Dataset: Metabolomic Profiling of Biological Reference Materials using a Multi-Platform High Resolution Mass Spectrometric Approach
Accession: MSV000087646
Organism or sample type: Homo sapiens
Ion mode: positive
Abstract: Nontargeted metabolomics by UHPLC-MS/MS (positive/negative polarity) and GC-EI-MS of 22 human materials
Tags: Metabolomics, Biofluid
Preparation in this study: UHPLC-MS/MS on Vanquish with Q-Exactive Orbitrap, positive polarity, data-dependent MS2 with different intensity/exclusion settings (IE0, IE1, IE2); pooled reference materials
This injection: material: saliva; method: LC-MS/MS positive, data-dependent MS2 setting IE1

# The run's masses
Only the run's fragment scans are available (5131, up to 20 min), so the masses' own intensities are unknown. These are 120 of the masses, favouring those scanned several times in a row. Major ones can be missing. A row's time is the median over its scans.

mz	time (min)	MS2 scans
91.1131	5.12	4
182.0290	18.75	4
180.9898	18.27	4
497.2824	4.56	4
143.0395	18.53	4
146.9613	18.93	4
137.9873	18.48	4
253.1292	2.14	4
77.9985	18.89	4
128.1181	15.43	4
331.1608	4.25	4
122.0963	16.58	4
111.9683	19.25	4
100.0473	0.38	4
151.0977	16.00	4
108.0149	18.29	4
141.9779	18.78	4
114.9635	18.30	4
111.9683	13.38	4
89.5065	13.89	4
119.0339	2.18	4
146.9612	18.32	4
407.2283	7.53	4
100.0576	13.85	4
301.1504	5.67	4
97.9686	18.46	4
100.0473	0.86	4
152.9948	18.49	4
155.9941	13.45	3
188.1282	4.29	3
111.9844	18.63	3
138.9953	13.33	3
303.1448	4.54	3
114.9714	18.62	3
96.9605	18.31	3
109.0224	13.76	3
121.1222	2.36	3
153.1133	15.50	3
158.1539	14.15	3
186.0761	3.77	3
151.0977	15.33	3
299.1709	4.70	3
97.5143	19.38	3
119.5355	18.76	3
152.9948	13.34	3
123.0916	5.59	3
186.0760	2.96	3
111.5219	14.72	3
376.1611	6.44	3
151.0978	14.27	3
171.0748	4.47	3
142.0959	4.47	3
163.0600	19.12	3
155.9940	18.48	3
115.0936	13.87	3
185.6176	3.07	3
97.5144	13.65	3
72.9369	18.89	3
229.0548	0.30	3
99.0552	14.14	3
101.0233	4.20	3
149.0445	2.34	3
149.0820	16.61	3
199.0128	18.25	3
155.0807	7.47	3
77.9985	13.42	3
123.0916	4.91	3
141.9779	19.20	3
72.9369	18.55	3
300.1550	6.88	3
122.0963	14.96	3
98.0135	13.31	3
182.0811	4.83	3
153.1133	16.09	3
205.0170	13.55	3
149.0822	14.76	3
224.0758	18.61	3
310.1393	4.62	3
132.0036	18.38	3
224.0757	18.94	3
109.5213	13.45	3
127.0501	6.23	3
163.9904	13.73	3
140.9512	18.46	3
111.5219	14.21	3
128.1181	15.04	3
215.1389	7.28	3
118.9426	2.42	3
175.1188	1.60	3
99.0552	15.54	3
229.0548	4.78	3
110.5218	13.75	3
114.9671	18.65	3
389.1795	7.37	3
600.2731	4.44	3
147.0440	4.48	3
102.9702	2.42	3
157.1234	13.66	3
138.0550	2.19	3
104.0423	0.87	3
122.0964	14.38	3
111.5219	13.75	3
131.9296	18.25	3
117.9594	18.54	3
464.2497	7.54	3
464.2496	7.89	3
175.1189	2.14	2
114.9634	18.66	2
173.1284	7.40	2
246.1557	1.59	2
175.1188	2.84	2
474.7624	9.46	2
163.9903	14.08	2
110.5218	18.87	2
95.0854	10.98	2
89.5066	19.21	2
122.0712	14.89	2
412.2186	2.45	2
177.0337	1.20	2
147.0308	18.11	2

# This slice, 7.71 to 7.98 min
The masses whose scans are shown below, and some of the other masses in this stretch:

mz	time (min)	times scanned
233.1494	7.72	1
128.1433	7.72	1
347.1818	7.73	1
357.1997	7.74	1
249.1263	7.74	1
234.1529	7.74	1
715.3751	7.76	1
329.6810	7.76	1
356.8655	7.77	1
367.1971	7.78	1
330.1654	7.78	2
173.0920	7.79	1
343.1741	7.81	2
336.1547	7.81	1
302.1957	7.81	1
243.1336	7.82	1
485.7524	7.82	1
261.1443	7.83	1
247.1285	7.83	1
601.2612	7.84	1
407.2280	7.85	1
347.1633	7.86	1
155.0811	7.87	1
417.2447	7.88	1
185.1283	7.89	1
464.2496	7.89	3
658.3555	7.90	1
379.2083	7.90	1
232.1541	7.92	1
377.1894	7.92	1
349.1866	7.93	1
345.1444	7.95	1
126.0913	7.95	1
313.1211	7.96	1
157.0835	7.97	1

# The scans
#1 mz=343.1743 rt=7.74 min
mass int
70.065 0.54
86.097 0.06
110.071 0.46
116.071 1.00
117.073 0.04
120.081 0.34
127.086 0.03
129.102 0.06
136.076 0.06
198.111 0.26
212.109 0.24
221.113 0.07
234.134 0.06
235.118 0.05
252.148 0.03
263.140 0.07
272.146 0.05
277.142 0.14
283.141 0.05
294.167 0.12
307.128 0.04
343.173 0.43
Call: Low-mass fragments fit 136.076 C8H10NO+, 129.102 C6H13N2O+, 120.081 C8H10N+, 116.071 C5H10NO2+, 110.071 C5H8N3+, 86.097 C5H12N+, 70.065 C4H8N+.

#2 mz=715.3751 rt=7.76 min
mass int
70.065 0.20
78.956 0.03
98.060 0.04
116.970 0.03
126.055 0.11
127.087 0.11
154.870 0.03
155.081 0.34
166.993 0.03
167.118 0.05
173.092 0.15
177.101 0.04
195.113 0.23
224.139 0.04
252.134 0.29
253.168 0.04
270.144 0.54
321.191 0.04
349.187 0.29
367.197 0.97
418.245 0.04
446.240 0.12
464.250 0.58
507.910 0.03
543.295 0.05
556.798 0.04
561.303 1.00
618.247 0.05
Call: Low-mass fragments fit 173.092 C7H13N2O3+, 155.081 C7H11N2O2+, 127.087 C6H11N2O+, 126.055 C6H8NO2+, 70.065 C4H8N+.

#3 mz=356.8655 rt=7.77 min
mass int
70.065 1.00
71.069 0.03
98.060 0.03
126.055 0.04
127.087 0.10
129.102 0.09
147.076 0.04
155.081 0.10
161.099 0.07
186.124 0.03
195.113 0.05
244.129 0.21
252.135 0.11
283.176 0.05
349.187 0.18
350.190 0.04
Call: Low-mass fragments fit 155.081 C7H11N2O2+, 129.102 C6H13N2O+, 127.087 C6H11N2O+, 70.065 C4H8N+.

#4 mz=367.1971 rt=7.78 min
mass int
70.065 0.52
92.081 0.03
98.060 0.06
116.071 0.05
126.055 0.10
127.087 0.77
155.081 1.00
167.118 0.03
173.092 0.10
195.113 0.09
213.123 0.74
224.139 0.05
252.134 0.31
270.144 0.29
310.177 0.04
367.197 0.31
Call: Ion formula C17H27N4O5+; adduct and structure open. Likely class: Polypeptides.
Annotated peaks: 70.065: C4H8N+; 98.060: C5H8NO+; 116.071: C5H10NO2+; 126.055: C6H8NO2+; 127.087: C6H11N2O+; 155.081: C7H11N2O2+; 173.092: C7H13N2O3+; 195.113: C10H15N2O2+; 213.123: C10H17N2O3+; 224.139: C11H18N3O2+; 252.134: C12H18N3O3+; 270.144: C12H20N3O4+ loss of C5H7NO; 367.197: C17H27N4O5+ precursor

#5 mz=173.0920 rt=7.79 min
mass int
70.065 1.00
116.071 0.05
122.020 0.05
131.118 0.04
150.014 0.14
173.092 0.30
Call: Tentatively H-pro-gly-oh, O=C(O)CNC(=O)C1CCCN1 or a related isomer (C7H12N2O3, [M+H]+).
Annotated peaks: 70.065: C4H8N+; 116.071: C5H10NO2+ loss of C2H3NO; 173.092: C7H13N2O3+ precursor

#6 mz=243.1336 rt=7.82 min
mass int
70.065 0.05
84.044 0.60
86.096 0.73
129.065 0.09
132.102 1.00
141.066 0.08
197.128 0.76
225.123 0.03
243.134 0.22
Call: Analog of Pyroglutamylvaline (CC(C)C(NC(=O)C1CCC(=O)N1)C(=O)O); mass difference +14.0157, +CH2. Likely C11H18N2O4, observed as [M+H]+. Suggests one more CH2 (methylated form or homolog). The scaffold is a hypothesis.
Annotated peaks: 70.065: C4H8N+; 84.044: C4H6NO+; 86.096: C5H12N+; 129.065: C5H9N2O2+; 132.102: C6H14NO2+; 197.128: C10H17N2O2+ loss of CH2O2; 225.123: C11H17N2O3+ loss of H2O; 243.134: C11H19N2O4+ precursor

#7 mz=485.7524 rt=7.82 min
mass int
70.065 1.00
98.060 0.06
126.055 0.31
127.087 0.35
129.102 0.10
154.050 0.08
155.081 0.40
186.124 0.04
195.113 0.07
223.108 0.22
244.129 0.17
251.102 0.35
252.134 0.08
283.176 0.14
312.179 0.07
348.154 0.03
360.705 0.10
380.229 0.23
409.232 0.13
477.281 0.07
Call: Low-mass fragments fit 155.081 C7H11N2O2+, 154.050 C7H8NO3+, 129.102 C6H13N2O+, 127.087 C6H11N2O+, 126.055 C6H8NO2+, 98.060 C5H8NO+, 70.065 C4H8N+.

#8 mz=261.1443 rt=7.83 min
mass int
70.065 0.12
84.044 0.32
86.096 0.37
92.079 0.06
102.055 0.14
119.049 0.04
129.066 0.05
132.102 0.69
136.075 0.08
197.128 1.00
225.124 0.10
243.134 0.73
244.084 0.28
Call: Tentatively Glu-Leu, CC(C)CC(NC(=O)C(N)CCC(=O)O)C(=O)O or a related isomer (C11H20N2O5, [M+H]+). Likely class: Carboxylic acids and derivatives.
Annotated peaks: 70.065: C4H8N+; 84.044: C4H6NO+; 86.096: C5H12N+; 102.055: C4H8NO2+; 129.066: C5H9N2O2+; 132.102: C6H14NO2+; 136.075: C8H10NO+; 197.128: C10H17N2O2+ loss of CH2O2 + H2O; 225.124: C11H17N2O3+ loss of 2 H2O; 243.134: C11H19N2O4+ loss of H2O

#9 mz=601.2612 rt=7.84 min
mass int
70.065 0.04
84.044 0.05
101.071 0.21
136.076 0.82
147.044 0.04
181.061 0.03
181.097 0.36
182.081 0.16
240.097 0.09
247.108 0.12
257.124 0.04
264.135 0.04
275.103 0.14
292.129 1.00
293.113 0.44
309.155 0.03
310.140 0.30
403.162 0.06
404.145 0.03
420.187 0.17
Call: Likely formula C28H36N6O9 ([M+H]+, ion C28H37N6O9+). Likely class: Polypeptides.
Annotated peaks: 84.044: C4H6NO+; 101.071: C4H9N2O+; 136.076: C8H10NO+; 181.097: C9H13N2O2+; 182.081: C9H12NO3+; 240.097: C10H14N3O4+; 247.108: C13H15N2O3+; 257.124: C10H17N4O4+; 275.103: C14H15N2O4+; 292.129: C14H18N3O4+; 293.113: C14H17N2O5+; 310.140: C14H20N3O5+; 403.162: C19H23N4O6+; 420.187: C19H26N5O6+
Structure candidates for C28H36N6O9 [M+H]+, most likely first: 22% NC(=O)CCC(NC(=O)C(N)Cc1ccc(O)cc1)C(=O)NC(CCC(N)=O)C(=O)NC(Cc1ccc(O)cc1)C(=O)O (in silico); 78% not listed

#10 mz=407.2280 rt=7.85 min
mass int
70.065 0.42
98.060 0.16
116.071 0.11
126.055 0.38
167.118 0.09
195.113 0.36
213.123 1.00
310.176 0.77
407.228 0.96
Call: Likely formula C20H30N4O5 ([M+H]+, ion C20H31N4O5+).
Annotated peaks: 70.065: C4H8N+; 98.060: C5H8NO+; 116.071: C5H10NO2+; 126.055: C6H8NO2+; 167.118: C9H15N2O+; 195.113: C10H15N2O2+; 213.123: C10H17N2O3+; 310.176: C15H24N3O4+ loss of C5H7NO; 407.228: C20H31N4O5+ precursor
Structure candidates for C20H30N4O5 [M+H]+, most likely first: 22% O=C(O)C1CCCN1C(=O)C1CCCN1C(=O)C1CCCN1C(=O)C1CCCN1 (in silico); 4% O=C(OC(=O)C1CCCN1C(=O)C1CCCN1)C1CCCN1C(=O)C1CCCN1; 74% not listed

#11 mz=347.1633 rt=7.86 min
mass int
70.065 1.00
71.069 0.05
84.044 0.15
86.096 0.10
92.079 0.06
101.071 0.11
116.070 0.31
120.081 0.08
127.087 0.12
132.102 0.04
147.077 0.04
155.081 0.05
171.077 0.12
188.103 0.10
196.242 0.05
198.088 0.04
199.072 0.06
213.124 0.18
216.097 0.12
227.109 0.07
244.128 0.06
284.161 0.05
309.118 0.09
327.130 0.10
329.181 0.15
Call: Low-mass fragments fit 171.077 C7H11N2O3+, 155.081 C7H11N2O2+, 127.087 C6H11N2O+, 120.081 C8H10N+, 116.070 C5H10NO2+, 101.071 C4H9N2O+, 86.096 C5H12N+, 84.044 C4H6NO+, 70.065 C4H8N+. Candidate ion formulas, none certain: C15H27N2O5S+, score 0.42.

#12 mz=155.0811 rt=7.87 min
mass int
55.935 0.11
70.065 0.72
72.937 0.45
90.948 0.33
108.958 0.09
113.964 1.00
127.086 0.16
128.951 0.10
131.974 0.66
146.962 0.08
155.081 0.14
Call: Ion formula C7H11N2O2+; adduct and structure open. Some main peaks are unassigned, so the spectrum may be mixed.

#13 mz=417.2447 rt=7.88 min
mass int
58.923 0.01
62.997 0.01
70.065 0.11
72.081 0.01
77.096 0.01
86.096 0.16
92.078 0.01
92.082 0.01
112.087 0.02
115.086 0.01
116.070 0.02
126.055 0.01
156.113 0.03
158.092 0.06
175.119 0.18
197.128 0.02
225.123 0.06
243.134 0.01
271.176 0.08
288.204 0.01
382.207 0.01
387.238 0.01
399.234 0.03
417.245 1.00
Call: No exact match. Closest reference: isoleucylarginine, CCC(C)C(N)C(=O)NC(CCCN=C(N)N)C(=O)O ([M+H]+ 288.2030), shifted by +129.0426 (+C5H7NO3). Ion C17H33N6O6+, neutral C17H32N6O6. The formula is firmer than the structure.
Annotated peaks: 70.065: C4H8N+; 72.081: C4H10N+; 86.096: C5H12N+; 112.087: C5H10N3+; 115.086: C5H11N2O+; 116.070: C5H10NO2+; 126.055: C6H8NO2+; 156.113: C7H14N3O+; 158.092: C6H12N3O2+; 175.119: C6H15N4O2+; 382.207: C17H28N5O5+ loss of H2O + NH3; 399.234: C17H31N6O5+ loss of H2O; 417.245: C17H33N6O6+ precursor

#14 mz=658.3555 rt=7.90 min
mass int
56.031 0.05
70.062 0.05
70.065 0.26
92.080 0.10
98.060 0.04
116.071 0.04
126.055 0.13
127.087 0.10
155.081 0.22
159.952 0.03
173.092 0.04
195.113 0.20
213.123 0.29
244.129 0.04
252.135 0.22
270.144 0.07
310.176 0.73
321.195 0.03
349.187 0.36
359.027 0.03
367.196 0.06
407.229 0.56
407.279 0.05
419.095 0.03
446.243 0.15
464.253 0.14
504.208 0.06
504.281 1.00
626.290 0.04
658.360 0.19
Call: Likely formula C32H47N7O8 ([M+H]+, ion C32H48N7O8+). Likely class: Polypeptides.
Annotated peaks: 70.065: C4H8N+; 98.060: C5H8NO+; 116.071: C5H10NO2+; 126.055: C6H8NO2+; 127.087: C6H11N2O+; 155.081: C7H11N2O2+; 173.092: C7H13N2O3+; 195.113: C10H15N2O2+; 213.123: C10H17N2O3+; 252.135: C12H18N3O3+; 310.176: C15H24N3O4+; 407.229: C20H31N4O5+; 407.279: C24H39O5+; 504.208: C23H30N5O8+; 504.281: C25H38N5O6+; 658.360: C32H48N7O8+ precursor
Structure candidates for C32H47N7O8 [M+H]+, most likely first: 18% NCC(=O)N1CCCC1C(=O)N1CCCC1C(=O)N1CCCC1C(=O)N1CCCC1C(=O)N1CCCC1C(=O)N1CCCC1C(=O)O (in silico); 82% not listed

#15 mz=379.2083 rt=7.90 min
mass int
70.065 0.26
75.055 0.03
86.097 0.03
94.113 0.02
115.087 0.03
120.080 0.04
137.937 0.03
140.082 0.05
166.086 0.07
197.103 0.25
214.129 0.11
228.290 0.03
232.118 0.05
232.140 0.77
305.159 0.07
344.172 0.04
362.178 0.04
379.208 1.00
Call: Tentatively Gly-Arg-Phe, NCC(=O)NC(CCCN=C(N)N)C(=O)NC(Cc1ccccc1)C(=O)O or a related isomer (C17H26N6O4, [M+H]+). Likely class: Polypeptides.
Annotated peaks: 70.065: C4H8N+; 75.055: C2H7N2O+; 115.087: C5H11N2O+; 120.080: C8H10N+; 140.082: C6H10N3O+; 166.086: C9H12NO2+; 197.103: C8H13N4O2+; 214.129: C8H16N5O2+; 232.118: C11H14N5O+; 232.140: C8H18N5O3+; 344.172: C17H22N5O3+ loss of H2O + NH3; 379.208: C17H27N6O4+ precursor

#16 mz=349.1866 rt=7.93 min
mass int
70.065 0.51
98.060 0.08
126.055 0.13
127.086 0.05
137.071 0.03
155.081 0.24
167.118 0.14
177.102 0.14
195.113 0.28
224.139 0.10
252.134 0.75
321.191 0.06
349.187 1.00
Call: Likely formula C17H24N4O4 ([M+H]+, ion C17H25N4O4+).
Annotated peaks: 70.065: C4H8N+; 98.060: C5H8NO+; 126.055: C6H8NO2+; 127.086: C6H11N2O+; 137.071: C7H9N2O+; 155.081: C7H11N2O2+; 167.118: C9H15N2O+; 177.102: C10H13N2O+; 195.113: C10H15N2O2+; 224.139: C11H18N3O2+; 252.134: C12H18N3O3+ loss of C5H7NO; 321.191: C16H25N4O3+ loss of CO; 349.187: C17H25N4O4+ precursor
Structure candidates, most likely first: 14% O=C1NCC(=O)N2CCCC2C(=O)N2CCCC2C(=O)N2CCCC12 as [M+H]+ (in silico); 4% O=C(O)C1CCCN1C(=O)CNC(=O)C1CCCN1C(=O)C1CCCN1 as [M+H-H2O]+ (in silico); 82% not listed

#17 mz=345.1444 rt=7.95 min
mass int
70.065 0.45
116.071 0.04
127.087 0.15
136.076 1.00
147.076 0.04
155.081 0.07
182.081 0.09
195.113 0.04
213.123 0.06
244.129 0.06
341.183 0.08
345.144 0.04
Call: Tentatively Tyr-Tyr, NC(Cc1ccc(O)cc1)C(=O)NC(Cc1ccc(O)cc1)C(=O)O or a related isomer (C18H20N2O5, [M+H]+). Likely class: Carboxylic acids and derivatives.
Annotated peaks: 70.065: C4H8N+; 116.071: C5H10NO2+; 127.087: C6H11N2O+; 136.076: C8H10NO+; 147.076: C5H11N2O3+; 155.081: C7H11N2O2+; 182.081: C9H12NO3+; 213.123: C10H17N2O3+; 345.144: C18H21N2O5+ precursor

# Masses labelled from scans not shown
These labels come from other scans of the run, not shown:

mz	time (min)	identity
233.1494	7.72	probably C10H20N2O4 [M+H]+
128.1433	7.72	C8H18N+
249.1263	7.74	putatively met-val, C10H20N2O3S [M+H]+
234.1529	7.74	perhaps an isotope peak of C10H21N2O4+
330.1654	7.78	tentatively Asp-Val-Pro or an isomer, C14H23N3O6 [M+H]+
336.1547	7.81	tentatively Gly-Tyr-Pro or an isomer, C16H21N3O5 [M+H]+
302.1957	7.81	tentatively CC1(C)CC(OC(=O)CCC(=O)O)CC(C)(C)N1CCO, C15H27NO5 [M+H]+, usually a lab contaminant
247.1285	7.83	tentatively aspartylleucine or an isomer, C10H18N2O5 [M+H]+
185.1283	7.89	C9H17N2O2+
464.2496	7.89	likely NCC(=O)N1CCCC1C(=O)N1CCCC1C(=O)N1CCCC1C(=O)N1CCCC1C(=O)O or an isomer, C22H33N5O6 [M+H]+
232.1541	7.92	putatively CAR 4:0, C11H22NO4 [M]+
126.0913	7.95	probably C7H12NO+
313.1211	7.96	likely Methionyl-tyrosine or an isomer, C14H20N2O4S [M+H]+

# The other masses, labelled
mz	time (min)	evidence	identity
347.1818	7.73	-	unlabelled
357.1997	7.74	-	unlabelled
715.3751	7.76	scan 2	unlabelled
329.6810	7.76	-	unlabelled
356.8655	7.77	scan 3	unlabelled
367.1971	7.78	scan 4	C17H27N4O5+
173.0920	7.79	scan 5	tentatively H-pro-gly-oh or an isomer, C7H12N2O3 [M+H]+
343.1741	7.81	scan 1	unlabelled
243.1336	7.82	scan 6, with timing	probably [M+H-H2O]+ of the molecule that gives 261.1443 (tentatively Glu-Leu or an isomer)
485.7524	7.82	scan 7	unlabelled
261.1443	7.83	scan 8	tentatively Glu-Leu or an isomer, C11H20N2O5 [M+H]+
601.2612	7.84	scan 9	probably C28H36N6O9 [M+H]+
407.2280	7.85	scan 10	probably C20H30N4O5 [M+H]+
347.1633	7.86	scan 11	unlabelled
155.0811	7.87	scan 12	probably C7H11N2O2+ (the spectrum may be mixed)
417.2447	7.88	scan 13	probably C17H32N6O6 [M+H]+
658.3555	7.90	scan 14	probably C32H47N7O8 [M+H]+
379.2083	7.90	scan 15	tentatively Gly-Arg-Phe or an isomer, C17H26N6O4 [M+H]+
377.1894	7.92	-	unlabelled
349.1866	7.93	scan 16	probably C17H24N4O4 [M+H]+
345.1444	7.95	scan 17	tentatively Tyr-Tyr or an isomer, C18H20N2O5 [M+H]+
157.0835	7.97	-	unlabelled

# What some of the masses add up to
- At 7.83 min, 2 masses probably come from one molecule, tentatively Glu-Leu or an isomer (C11H20N2O5): 261.1443 [M+H]+ and 243.1336 [M+H-H2O]+.